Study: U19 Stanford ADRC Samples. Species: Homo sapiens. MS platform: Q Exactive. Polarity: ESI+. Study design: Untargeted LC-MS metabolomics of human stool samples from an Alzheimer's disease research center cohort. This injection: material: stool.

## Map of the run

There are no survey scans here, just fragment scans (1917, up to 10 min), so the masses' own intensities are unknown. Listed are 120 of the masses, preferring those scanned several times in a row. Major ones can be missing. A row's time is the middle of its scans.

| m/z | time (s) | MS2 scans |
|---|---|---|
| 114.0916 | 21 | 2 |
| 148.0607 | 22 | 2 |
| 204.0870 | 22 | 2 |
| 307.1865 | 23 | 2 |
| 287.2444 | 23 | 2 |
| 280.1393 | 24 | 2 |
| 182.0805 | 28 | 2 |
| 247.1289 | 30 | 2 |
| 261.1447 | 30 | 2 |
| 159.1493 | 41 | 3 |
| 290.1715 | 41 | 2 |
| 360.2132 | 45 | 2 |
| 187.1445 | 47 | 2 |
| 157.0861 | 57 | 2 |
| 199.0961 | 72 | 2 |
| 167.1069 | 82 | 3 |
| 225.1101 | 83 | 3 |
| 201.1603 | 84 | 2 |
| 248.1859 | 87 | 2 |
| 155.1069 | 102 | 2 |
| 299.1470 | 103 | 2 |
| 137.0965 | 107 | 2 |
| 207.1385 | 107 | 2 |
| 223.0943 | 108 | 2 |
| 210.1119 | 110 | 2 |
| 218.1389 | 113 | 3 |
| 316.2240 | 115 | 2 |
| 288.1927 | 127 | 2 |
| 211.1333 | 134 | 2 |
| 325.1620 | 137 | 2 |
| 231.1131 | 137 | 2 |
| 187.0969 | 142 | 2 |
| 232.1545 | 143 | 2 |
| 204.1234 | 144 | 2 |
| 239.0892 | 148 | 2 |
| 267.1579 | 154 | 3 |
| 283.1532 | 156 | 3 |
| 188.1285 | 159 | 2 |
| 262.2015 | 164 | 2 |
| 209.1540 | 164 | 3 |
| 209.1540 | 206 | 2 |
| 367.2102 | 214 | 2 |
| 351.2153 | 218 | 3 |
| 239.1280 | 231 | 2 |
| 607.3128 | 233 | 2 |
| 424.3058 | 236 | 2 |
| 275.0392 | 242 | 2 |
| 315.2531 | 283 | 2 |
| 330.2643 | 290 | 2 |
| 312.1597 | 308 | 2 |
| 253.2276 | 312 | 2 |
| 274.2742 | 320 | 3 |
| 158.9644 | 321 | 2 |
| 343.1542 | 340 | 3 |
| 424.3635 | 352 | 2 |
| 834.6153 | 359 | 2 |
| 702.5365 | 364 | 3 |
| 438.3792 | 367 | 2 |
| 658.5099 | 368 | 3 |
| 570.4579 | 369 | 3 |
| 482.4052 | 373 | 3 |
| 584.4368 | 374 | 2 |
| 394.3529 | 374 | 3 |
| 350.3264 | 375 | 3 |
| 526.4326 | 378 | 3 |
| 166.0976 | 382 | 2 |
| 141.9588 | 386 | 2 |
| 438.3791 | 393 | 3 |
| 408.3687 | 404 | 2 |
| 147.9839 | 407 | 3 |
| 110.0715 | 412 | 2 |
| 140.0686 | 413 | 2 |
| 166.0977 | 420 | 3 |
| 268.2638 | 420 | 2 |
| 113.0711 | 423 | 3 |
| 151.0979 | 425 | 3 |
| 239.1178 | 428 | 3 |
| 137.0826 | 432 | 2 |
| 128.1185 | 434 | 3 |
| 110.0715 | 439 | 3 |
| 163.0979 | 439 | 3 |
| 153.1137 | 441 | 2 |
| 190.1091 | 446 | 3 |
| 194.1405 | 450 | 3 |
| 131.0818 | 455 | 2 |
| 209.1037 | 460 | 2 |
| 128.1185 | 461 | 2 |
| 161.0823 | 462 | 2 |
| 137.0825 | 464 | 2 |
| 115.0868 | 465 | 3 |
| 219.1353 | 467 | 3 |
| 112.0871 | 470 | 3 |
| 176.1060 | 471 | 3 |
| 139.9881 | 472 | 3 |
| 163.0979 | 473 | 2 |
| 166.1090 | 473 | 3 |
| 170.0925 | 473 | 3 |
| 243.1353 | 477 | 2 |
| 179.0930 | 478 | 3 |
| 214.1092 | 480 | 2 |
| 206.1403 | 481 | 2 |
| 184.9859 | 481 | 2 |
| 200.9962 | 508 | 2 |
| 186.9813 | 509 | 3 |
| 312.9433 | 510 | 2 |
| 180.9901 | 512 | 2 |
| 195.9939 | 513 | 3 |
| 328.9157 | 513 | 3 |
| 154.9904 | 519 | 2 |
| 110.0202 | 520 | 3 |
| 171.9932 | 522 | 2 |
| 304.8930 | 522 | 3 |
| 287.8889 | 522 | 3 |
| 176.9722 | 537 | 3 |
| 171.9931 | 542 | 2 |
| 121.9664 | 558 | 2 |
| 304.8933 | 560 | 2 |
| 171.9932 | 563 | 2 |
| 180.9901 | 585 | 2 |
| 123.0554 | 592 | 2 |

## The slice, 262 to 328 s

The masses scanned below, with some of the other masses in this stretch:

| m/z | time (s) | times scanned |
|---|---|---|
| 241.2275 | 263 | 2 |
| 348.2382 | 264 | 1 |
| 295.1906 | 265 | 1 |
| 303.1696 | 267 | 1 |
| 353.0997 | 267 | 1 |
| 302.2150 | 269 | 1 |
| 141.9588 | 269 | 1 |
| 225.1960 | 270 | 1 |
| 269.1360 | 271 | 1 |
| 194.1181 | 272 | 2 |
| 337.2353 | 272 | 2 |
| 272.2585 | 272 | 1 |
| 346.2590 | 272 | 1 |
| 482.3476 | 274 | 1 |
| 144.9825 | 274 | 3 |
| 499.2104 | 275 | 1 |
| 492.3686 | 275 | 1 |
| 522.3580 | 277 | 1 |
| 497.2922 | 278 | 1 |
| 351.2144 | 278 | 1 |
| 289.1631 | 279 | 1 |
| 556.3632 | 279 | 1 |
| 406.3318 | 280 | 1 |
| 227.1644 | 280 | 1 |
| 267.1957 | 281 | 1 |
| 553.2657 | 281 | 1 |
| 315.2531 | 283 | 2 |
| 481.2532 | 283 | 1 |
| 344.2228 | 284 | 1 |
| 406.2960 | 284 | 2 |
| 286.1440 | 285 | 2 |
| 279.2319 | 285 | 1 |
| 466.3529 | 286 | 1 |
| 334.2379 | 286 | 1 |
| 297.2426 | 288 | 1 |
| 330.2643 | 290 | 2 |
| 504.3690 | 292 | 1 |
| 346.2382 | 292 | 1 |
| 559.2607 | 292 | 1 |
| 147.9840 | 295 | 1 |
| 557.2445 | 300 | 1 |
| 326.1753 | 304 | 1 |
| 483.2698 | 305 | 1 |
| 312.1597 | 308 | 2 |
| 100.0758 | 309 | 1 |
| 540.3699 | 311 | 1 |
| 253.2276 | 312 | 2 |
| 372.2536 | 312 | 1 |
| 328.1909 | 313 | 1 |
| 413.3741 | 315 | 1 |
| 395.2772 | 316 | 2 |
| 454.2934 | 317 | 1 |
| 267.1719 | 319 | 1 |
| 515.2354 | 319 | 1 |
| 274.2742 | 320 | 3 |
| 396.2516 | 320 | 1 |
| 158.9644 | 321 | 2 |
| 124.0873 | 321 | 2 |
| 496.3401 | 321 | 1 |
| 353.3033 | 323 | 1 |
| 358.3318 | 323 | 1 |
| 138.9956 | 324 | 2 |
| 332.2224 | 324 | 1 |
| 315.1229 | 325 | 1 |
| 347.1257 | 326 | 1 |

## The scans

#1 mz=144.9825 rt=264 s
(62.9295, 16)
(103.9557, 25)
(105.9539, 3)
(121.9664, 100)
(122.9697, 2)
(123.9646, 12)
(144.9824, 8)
Likely inorganic or metal-containing ion.

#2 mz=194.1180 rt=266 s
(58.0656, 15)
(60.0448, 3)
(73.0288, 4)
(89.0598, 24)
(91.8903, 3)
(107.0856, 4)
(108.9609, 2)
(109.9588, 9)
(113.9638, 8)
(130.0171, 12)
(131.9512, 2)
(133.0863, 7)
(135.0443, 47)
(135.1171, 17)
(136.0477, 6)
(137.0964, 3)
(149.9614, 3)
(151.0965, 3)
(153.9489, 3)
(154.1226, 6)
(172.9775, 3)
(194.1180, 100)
Neutral losses: C3H9N to 135.0443. Best ion formula, uncertain: C11H16NO2+.
Candidates for C11H16NO2 [M]+, with the chance of each: (3-carboxyphenyl)methyl-trimethylazanium, C[N+](C)(C)Cc1cccc(C(=O)O)c1: 29%; (4-carboxyphenyl)methyl-trimethylazanium, C[N+](C)(C)Cc1ccc(C(=O)O)cc1: 5%; not listed: 66%

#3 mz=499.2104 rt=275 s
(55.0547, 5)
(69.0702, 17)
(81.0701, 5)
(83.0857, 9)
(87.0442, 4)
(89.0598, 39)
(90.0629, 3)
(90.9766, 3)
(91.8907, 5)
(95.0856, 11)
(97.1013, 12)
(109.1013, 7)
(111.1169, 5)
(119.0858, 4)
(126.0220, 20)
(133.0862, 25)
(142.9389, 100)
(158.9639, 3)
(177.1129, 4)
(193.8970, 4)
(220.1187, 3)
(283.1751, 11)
By mass alone: 133.0862 C6H13O3+, 97.1013 C7H13+, 95.0856 C7H11+, 89.0598 C4H9O2+, 69.0702 C5H9+.

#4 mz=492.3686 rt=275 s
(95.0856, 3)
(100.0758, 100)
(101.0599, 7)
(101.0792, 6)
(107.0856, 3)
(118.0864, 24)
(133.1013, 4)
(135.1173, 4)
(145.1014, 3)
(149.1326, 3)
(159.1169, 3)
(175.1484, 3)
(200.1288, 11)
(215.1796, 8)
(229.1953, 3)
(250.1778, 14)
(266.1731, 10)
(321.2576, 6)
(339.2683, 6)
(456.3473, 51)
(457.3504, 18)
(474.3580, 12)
Neutral losses: H2O to 474.3580, 2 H2O to 456.3473. Assigned product ions: 456.3473 C29H46NO3+, 100.0758 C5H10NO+. Likely Val-DCA, CC(C)C(NC(=O)CCC(C)C1CCC2C3CCC4CC(O)CCC4(C)C3CC(O)C12C)C(=O)O or a close isomer (C29H49NO5, [M+H]+).

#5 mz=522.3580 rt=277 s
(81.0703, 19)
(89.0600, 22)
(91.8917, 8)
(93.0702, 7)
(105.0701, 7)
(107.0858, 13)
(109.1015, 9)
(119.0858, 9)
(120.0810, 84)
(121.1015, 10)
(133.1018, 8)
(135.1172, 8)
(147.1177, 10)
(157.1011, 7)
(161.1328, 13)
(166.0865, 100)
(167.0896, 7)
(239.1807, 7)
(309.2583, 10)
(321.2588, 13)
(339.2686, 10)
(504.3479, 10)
Assigned ions: 166.0865 C9H12NO2+, 120.0810 C8H10N+, 81.0703 C6H9+. The ion is C33H48NO4+.

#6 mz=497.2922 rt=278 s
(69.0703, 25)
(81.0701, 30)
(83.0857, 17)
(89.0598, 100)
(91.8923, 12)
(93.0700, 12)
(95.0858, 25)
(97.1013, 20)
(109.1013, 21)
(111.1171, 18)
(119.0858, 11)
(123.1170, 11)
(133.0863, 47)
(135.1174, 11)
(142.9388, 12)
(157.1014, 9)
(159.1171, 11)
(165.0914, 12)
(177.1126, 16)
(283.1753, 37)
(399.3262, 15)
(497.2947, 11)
Best ion formula, uncertain: C30H41O6+. This spectrum alone may not be enough to confirm it.
Candidates, with the chance of each: Cucurbitacin I, CC(C)(O)C=CC(=O)C(C)(O)C1C(O)CC2(C)C3CC=C4C(C=C(O)C(=O)C4(C)C)C3(C)C(=O)CC12C as [M+H-H2O]+: 15%; 25-deacetylcucurbitacin A, CC(C)(O)C=CC(=O)C(C)(O)C1C(O)CC2(C)C3CC=C4C(CC(O)C(=O)C4(C)C)C3(CO)C(=O)CC12C as [M+H-2H2O]+: 4%; not listed: 81%

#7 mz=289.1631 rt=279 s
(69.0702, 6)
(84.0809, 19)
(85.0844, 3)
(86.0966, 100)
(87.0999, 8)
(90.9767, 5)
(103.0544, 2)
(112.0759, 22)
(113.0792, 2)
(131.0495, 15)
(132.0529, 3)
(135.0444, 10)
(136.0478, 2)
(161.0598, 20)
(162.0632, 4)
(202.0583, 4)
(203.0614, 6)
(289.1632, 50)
Tentatively Piperanine, O=C(C=CCCc1ccc2c(c1)OCO2)N1CCCCC1 or a related isomer (C17H21NO3, [M+H]+). The selected precursor is its M+1 isotope peak.

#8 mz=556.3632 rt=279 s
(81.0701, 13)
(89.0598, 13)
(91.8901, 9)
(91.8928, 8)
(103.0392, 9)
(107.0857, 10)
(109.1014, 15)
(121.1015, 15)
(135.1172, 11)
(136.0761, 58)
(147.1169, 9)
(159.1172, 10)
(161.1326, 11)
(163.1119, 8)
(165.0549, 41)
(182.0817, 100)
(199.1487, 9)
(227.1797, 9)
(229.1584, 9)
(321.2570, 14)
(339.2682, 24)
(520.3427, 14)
Tyr-DCA, CC(CCC(=O)NC(Cc1ccc(O)cc1)C(=O)O)C1CCC2C3CCC4CC(O)CCC4(C)C3CC(O)C12C or a close isomer (C33H49NO6, [M+H]+).
Candidates for C33H49NO6 [M+H]+, with the chance of each: Tyr-DCA, CC(CCC(=O)NC(Cc1ccc(O)cc1)C(=O)O)C1CCC2C3CCC4CC(O)CCC4(C)C3CC(O)C12C: 42%; Tyr-CDCA, CC(CCC(=O)NC(Cc1ccc(O)cc1)C(=O)O)C1CCC2C3C(O)CC4CC(O)CCC4(C)C3CCC12C: 8%; not listed: 50%

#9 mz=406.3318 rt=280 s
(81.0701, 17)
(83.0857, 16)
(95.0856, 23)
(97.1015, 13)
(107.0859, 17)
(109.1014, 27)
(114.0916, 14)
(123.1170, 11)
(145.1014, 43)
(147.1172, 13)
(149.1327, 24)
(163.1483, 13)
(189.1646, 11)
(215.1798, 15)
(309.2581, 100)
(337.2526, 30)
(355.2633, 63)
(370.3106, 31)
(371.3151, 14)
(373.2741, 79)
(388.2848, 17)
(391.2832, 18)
Neutral losses: 2 H2O to 370.3106. Best ion formula, uncertain: C25H44NO3+.
Candidates for C25H40O3 [M+NH4]+, with the chance of each: CC(=O)CCC(C)C1CCC2C3CCC4CC(O)CCC4(C)C3CC(=O)C12C: 11%; not listed: 89%

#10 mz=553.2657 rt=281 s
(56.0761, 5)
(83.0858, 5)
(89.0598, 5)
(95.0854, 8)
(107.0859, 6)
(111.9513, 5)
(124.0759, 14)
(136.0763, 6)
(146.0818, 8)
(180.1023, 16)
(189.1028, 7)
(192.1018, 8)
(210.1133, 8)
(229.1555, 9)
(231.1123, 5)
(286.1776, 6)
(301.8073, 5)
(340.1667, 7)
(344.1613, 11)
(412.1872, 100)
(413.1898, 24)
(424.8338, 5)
By mass alone: 146.0818 C6H12NO3+, 136.0763 C8H10NO+, 124.0759 C7H10NO+, 107.0859 C8H11+, 95.0854 C7H11+.

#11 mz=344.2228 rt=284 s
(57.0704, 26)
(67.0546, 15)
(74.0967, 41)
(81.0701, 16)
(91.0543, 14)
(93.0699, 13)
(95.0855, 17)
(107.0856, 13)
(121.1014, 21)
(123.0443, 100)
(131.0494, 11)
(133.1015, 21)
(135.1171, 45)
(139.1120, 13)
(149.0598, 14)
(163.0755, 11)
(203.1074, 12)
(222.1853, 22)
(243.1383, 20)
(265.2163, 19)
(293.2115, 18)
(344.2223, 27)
Ion C21H30NO3+, likely [M+H]+ of C21H29NO3; structure open.
Candidates for C21H29NO3 [M+H]+, with the chance of each: CC(C)CNC(=O)C=CC=CCCCCC=Cc1ccc(O)c(O)c1 (in silico): 14%; not listed: 86%

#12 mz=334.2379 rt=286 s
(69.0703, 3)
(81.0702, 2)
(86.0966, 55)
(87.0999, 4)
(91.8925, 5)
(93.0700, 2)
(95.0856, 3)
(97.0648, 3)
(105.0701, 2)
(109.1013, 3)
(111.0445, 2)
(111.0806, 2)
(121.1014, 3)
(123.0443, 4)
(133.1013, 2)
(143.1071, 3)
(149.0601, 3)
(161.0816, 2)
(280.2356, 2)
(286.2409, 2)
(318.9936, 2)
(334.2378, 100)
The ion is C20H32NO3+.

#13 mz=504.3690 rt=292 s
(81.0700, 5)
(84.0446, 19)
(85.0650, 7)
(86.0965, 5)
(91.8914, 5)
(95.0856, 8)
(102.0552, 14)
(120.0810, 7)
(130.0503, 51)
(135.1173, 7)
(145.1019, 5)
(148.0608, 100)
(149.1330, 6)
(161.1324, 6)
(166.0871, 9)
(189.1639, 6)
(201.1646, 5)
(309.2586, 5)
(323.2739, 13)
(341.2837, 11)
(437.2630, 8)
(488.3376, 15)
Fragment formulas: 148.0608 C5H10NO4+, 130.0503 C5H8NO3+, 84.0446 C4H6NO+. The ion is C30H50NO5+.

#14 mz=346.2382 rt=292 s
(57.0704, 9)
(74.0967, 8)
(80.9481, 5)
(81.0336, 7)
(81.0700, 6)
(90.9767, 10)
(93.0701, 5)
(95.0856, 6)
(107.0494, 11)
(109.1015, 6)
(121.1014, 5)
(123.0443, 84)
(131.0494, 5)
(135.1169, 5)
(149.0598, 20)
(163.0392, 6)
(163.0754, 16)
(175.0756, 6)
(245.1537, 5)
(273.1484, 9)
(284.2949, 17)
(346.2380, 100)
The ion is C21H32NO3+.

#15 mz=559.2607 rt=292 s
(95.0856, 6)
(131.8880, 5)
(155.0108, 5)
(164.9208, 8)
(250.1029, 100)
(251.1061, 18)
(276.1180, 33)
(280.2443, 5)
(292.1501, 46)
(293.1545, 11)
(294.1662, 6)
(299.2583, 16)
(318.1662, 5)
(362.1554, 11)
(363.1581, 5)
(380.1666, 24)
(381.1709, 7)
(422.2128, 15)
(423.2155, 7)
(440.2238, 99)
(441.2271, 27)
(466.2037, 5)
Ion C33H36FN2O5+, likely [M+H]+ of C33H35FN2O5; structure open.

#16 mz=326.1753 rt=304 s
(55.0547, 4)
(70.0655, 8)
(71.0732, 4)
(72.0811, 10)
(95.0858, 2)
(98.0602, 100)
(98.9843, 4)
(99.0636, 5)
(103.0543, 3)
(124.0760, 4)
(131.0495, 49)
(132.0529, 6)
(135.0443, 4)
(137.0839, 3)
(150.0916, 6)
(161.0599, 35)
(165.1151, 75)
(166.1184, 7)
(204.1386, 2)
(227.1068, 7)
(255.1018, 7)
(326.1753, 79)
Assigned product ions: 161.0599 C10H9O2+, 131.0495 C9H7O+, 98.0602 C5H8NO+, 72.0811 C4H10N+. The ion is C20H24NO3+.

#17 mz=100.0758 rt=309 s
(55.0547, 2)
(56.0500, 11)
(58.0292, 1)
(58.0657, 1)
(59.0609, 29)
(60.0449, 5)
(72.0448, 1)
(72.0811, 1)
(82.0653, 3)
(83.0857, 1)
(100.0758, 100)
Neutral losses: H2O to 82.0653. The ion is C5H10NO+.

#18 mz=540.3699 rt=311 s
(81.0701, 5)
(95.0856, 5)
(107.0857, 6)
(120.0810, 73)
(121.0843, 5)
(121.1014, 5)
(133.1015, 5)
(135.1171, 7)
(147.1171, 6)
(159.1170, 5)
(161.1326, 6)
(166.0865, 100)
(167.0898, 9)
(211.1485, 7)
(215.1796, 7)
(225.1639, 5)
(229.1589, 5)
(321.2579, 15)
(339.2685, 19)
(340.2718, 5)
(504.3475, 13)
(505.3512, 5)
Neutral formula C33H49NO5 ([M+H]+); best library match Phe-DCA, SMILES CC(CCC(=O)NC(Cc1ccccc1)C(=O)O)C1CCC2C3CCC4CC(O)CCC4(C)C3CC(O)C12C. The isomer Phe-HDCA (CC(CCC(=O)NC(Cc1ccccc1)C(=O)O)C1CCC2C3CC(O)C4CC(O)CCC4(C)C3CCC12C) fits about as well.

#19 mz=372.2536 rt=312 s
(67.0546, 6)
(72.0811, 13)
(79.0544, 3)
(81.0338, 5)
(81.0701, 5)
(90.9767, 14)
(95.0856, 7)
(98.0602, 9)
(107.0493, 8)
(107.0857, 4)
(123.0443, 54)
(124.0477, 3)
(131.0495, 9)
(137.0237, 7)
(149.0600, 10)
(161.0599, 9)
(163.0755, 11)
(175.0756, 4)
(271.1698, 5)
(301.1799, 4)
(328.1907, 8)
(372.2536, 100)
Fragment formulas: 163.0755 C10H11O2+, 149.0600 C9H9O2+, 123.0443 C7H7O2+, 72.0811 C4H10N+. Ion C23H34NO3+, likely [M+H]+ of C23H33NO3; structure open. Likely class: Phenols.
Candidates for C23H33NO3 [M+H]+, with the chance of each: O=C(C=CC=CCCCCCCCCc1ccc(O)c(O)c1)N1CCCC1 (in silico): 17%; not listed: 83%

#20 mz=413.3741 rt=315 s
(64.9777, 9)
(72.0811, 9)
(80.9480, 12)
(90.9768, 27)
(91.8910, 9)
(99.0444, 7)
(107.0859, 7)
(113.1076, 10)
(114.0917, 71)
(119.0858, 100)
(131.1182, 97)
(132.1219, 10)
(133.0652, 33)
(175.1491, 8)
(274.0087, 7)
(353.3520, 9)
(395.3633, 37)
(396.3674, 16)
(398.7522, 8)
Assigned ions: 395.3633 C24H47N2O2+, 133.0652 C9H9O+, 131.1182 C6H15N2O+, 119.0858 C9H11+, 114.0917 C6H12NO+, 113.1076 C6H13N2+. Ion C24H49N2O3+, likely [M+H]+ of C24H48N2O3; structure open.
Candidates for C24H48N2O3 [M+H]+, with the chance of each: CCCCCCC(O)CCCCCCCCCCC(=O)NCCCCNC(C)=O (in silico): 17%; not listed: 83%

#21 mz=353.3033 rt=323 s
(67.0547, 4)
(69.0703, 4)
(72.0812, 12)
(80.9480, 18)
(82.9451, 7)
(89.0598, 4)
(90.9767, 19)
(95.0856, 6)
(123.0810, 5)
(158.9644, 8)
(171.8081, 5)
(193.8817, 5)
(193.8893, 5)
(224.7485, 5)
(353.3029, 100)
By mass alone: 123.0810 C8H11O+, 95.0856 C7H11+, 89.0598 C4H9O2+, 72.0812 C4H10N+, 67.0547 C5H7+.

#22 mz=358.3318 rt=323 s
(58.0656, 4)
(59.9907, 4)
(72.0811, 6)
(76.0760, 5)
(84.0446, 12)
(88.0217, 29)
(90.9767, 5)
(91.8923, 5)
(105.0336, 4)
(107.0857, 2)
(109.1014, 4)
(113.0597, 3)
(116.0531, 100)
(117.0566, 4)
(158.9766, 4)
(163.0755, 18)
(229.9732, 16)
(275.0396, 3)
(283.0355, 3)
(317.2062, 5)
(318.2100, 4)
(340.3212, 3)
Peaks explained: 109.1014 C8H13+, 84.0446 C4H6NO+, 76.0760 C3H10NO+, 72.0811 C4H10N+, 58.0656 C3H8N+. Best ion formula, uncertain: C21H44NO3+. Some main peaks are unassigned, so the spectrum may be mixed.

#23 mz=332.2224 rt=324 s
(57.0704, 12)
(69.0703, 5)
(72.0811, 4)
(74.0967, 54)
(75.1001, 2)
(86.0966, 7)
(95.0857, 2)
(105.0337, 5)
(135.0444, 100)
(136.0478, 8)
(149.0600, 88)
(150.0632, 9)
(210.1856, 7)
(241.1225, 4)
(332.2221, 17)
Assigned ions: 210.1856 C13H24NO+, 149.0600 C9H9O2+, 135.0444 C8H7O2+, 86.0966 C5H12N+, 74.0967 C4H12N+, 57.0704 C4H9+. The ion is C20H30NO3+.

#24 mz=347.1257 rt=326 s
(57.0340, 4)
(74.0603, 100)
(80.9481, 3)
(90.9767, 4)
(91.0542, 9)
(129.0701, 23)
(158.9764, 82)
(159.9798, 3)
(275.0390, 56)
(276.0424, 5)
The ion is C20H20NaO4+. Another ion of the same compound would help confirm this. Some main peaks are unassigned, so the spectrum may be mixed.

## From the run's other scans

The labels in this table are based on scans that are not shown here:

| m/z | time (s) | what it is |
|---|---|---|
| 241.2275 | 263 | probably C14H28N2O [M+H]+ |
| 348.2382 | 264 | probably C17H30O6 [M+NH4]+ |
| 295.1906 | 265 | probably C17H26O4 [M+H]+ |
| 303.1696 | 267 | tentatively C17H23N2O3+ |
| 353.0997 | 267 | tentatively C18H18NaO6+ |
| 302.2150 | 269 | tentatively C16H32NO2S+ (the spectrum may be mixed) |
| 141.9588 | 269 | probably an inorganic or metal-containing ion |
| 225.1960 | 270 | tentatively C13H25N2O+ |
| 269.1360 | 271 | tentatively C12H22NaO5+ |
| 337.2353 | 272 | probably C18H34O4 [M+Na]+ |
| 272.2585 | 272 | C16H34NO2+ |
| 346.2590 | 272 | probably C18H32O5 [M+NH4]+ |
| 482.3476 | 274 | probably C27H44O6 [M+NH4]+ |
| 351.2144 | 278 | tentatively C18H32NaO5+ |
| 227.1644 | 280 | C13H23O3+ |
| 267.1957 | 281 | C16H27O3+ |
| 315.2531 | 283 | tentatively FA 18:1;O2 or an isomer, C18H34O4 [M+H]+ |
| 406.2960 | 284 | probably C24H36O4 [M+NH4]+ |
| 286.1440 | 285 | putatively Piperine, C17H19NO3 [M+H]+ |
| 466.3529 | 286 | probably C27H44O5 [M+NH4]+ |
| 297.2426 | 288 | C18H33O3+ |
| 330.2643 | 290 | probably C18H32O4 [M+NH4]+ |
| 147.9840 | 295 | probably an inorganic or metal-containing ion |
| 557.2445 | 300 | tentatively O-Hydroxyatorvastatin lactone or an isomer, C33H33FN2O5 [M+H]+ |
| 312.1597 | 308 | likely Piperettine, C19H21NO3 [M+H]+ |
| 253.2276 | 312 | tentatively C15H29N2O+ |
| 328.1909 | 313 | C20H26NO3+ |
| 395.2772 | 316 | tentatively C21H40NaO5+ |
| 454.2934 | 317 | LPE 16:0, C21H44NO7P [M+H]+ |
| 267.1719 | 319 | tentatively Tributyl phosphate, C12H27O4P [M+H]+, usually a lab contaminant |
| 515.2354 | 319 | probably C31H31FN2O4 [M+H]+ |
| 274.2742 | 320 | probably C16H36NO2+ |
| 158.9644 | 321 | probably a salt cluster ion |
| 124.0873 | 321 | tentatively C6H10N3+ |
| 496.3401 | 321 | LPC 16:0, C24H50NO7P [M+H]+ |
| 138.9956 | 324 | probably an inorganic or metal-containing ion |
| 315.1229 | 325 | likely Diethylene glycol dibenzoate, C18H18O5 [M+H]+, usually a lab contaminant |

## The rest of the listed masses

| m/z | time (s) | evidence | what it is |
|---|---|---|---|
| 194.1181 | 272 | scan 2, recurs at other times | tentatively C11H16NO2+ (perhaps background, or a peak's tail) |
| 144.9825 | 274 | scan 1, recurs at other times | probably an inorganic or metal-containing ion (perhaps background, or a peak's tail) |
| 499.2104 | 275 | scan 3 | unlabelled |
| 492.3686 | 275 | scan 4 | likely Val-DCA or an isomer, C29H49NO5 [M+H]+ |
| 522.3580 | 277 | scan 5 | C33H48NO4+ |
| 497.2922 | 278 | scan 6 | tentatively C30H41O6+ |
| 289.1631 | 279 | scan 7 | perhaps an isotope peak of C17H22NO3+ |
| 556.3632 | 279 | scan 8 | Tyr-DCA or an isomer, C33H49NO6 [M+H]+ |
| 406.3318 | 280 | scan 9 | tentatively C25H44NO3+ |
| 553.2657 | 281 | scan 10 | unlabelled |
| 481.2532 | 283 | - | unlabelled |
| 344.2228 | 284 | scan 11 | probably C21H29NO3 [M+H]+ |
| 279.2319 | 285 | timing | probably [M+H-2H2O]+ of the molecule that gives 315.2531 (tentatively FA 18:1;O2 or an isomer) |
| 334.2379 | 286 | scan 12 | C20H32NO3+ |
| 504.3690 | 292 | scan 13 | C30H50NO5+ |
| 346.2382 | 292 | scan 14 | C21H32NO3+ |
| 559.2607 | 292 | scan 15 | probably C33H35FN2O5 [M+H]+ |
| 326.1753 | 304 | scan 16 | C20H24NO3+ |
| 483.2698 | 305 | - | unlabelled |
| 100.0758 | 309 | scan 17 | probably C5H10NO+ |
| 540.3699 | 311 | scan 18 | putatively Phe-DCA or an isomer, C33H49NO5 [M+H]+ |
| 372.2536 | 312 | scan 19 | probably C23H33NO3 [M+H]+ |
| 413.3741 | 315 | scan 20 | probably C24H48N2O3 [M+H]+ |
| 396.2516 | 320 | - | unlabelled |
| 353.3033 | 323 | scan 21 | unlabelled |
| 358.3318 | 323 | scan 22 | tentatively C21H44NO3+ (the spectrum may be mixed) |
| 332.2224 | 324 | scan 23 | C20H30NO3+ |
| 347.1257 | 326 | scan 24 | probably C20H20NaO4+ (the spectrum may be mixed) |

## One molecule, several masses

- At 283 s, 2 masses probably come from one molecule, tentatively FA 18:1;O2 or an isomer (C18H34O4): 315.2531 [M+H]+ and 279.2319 [M+H-2H2O]+.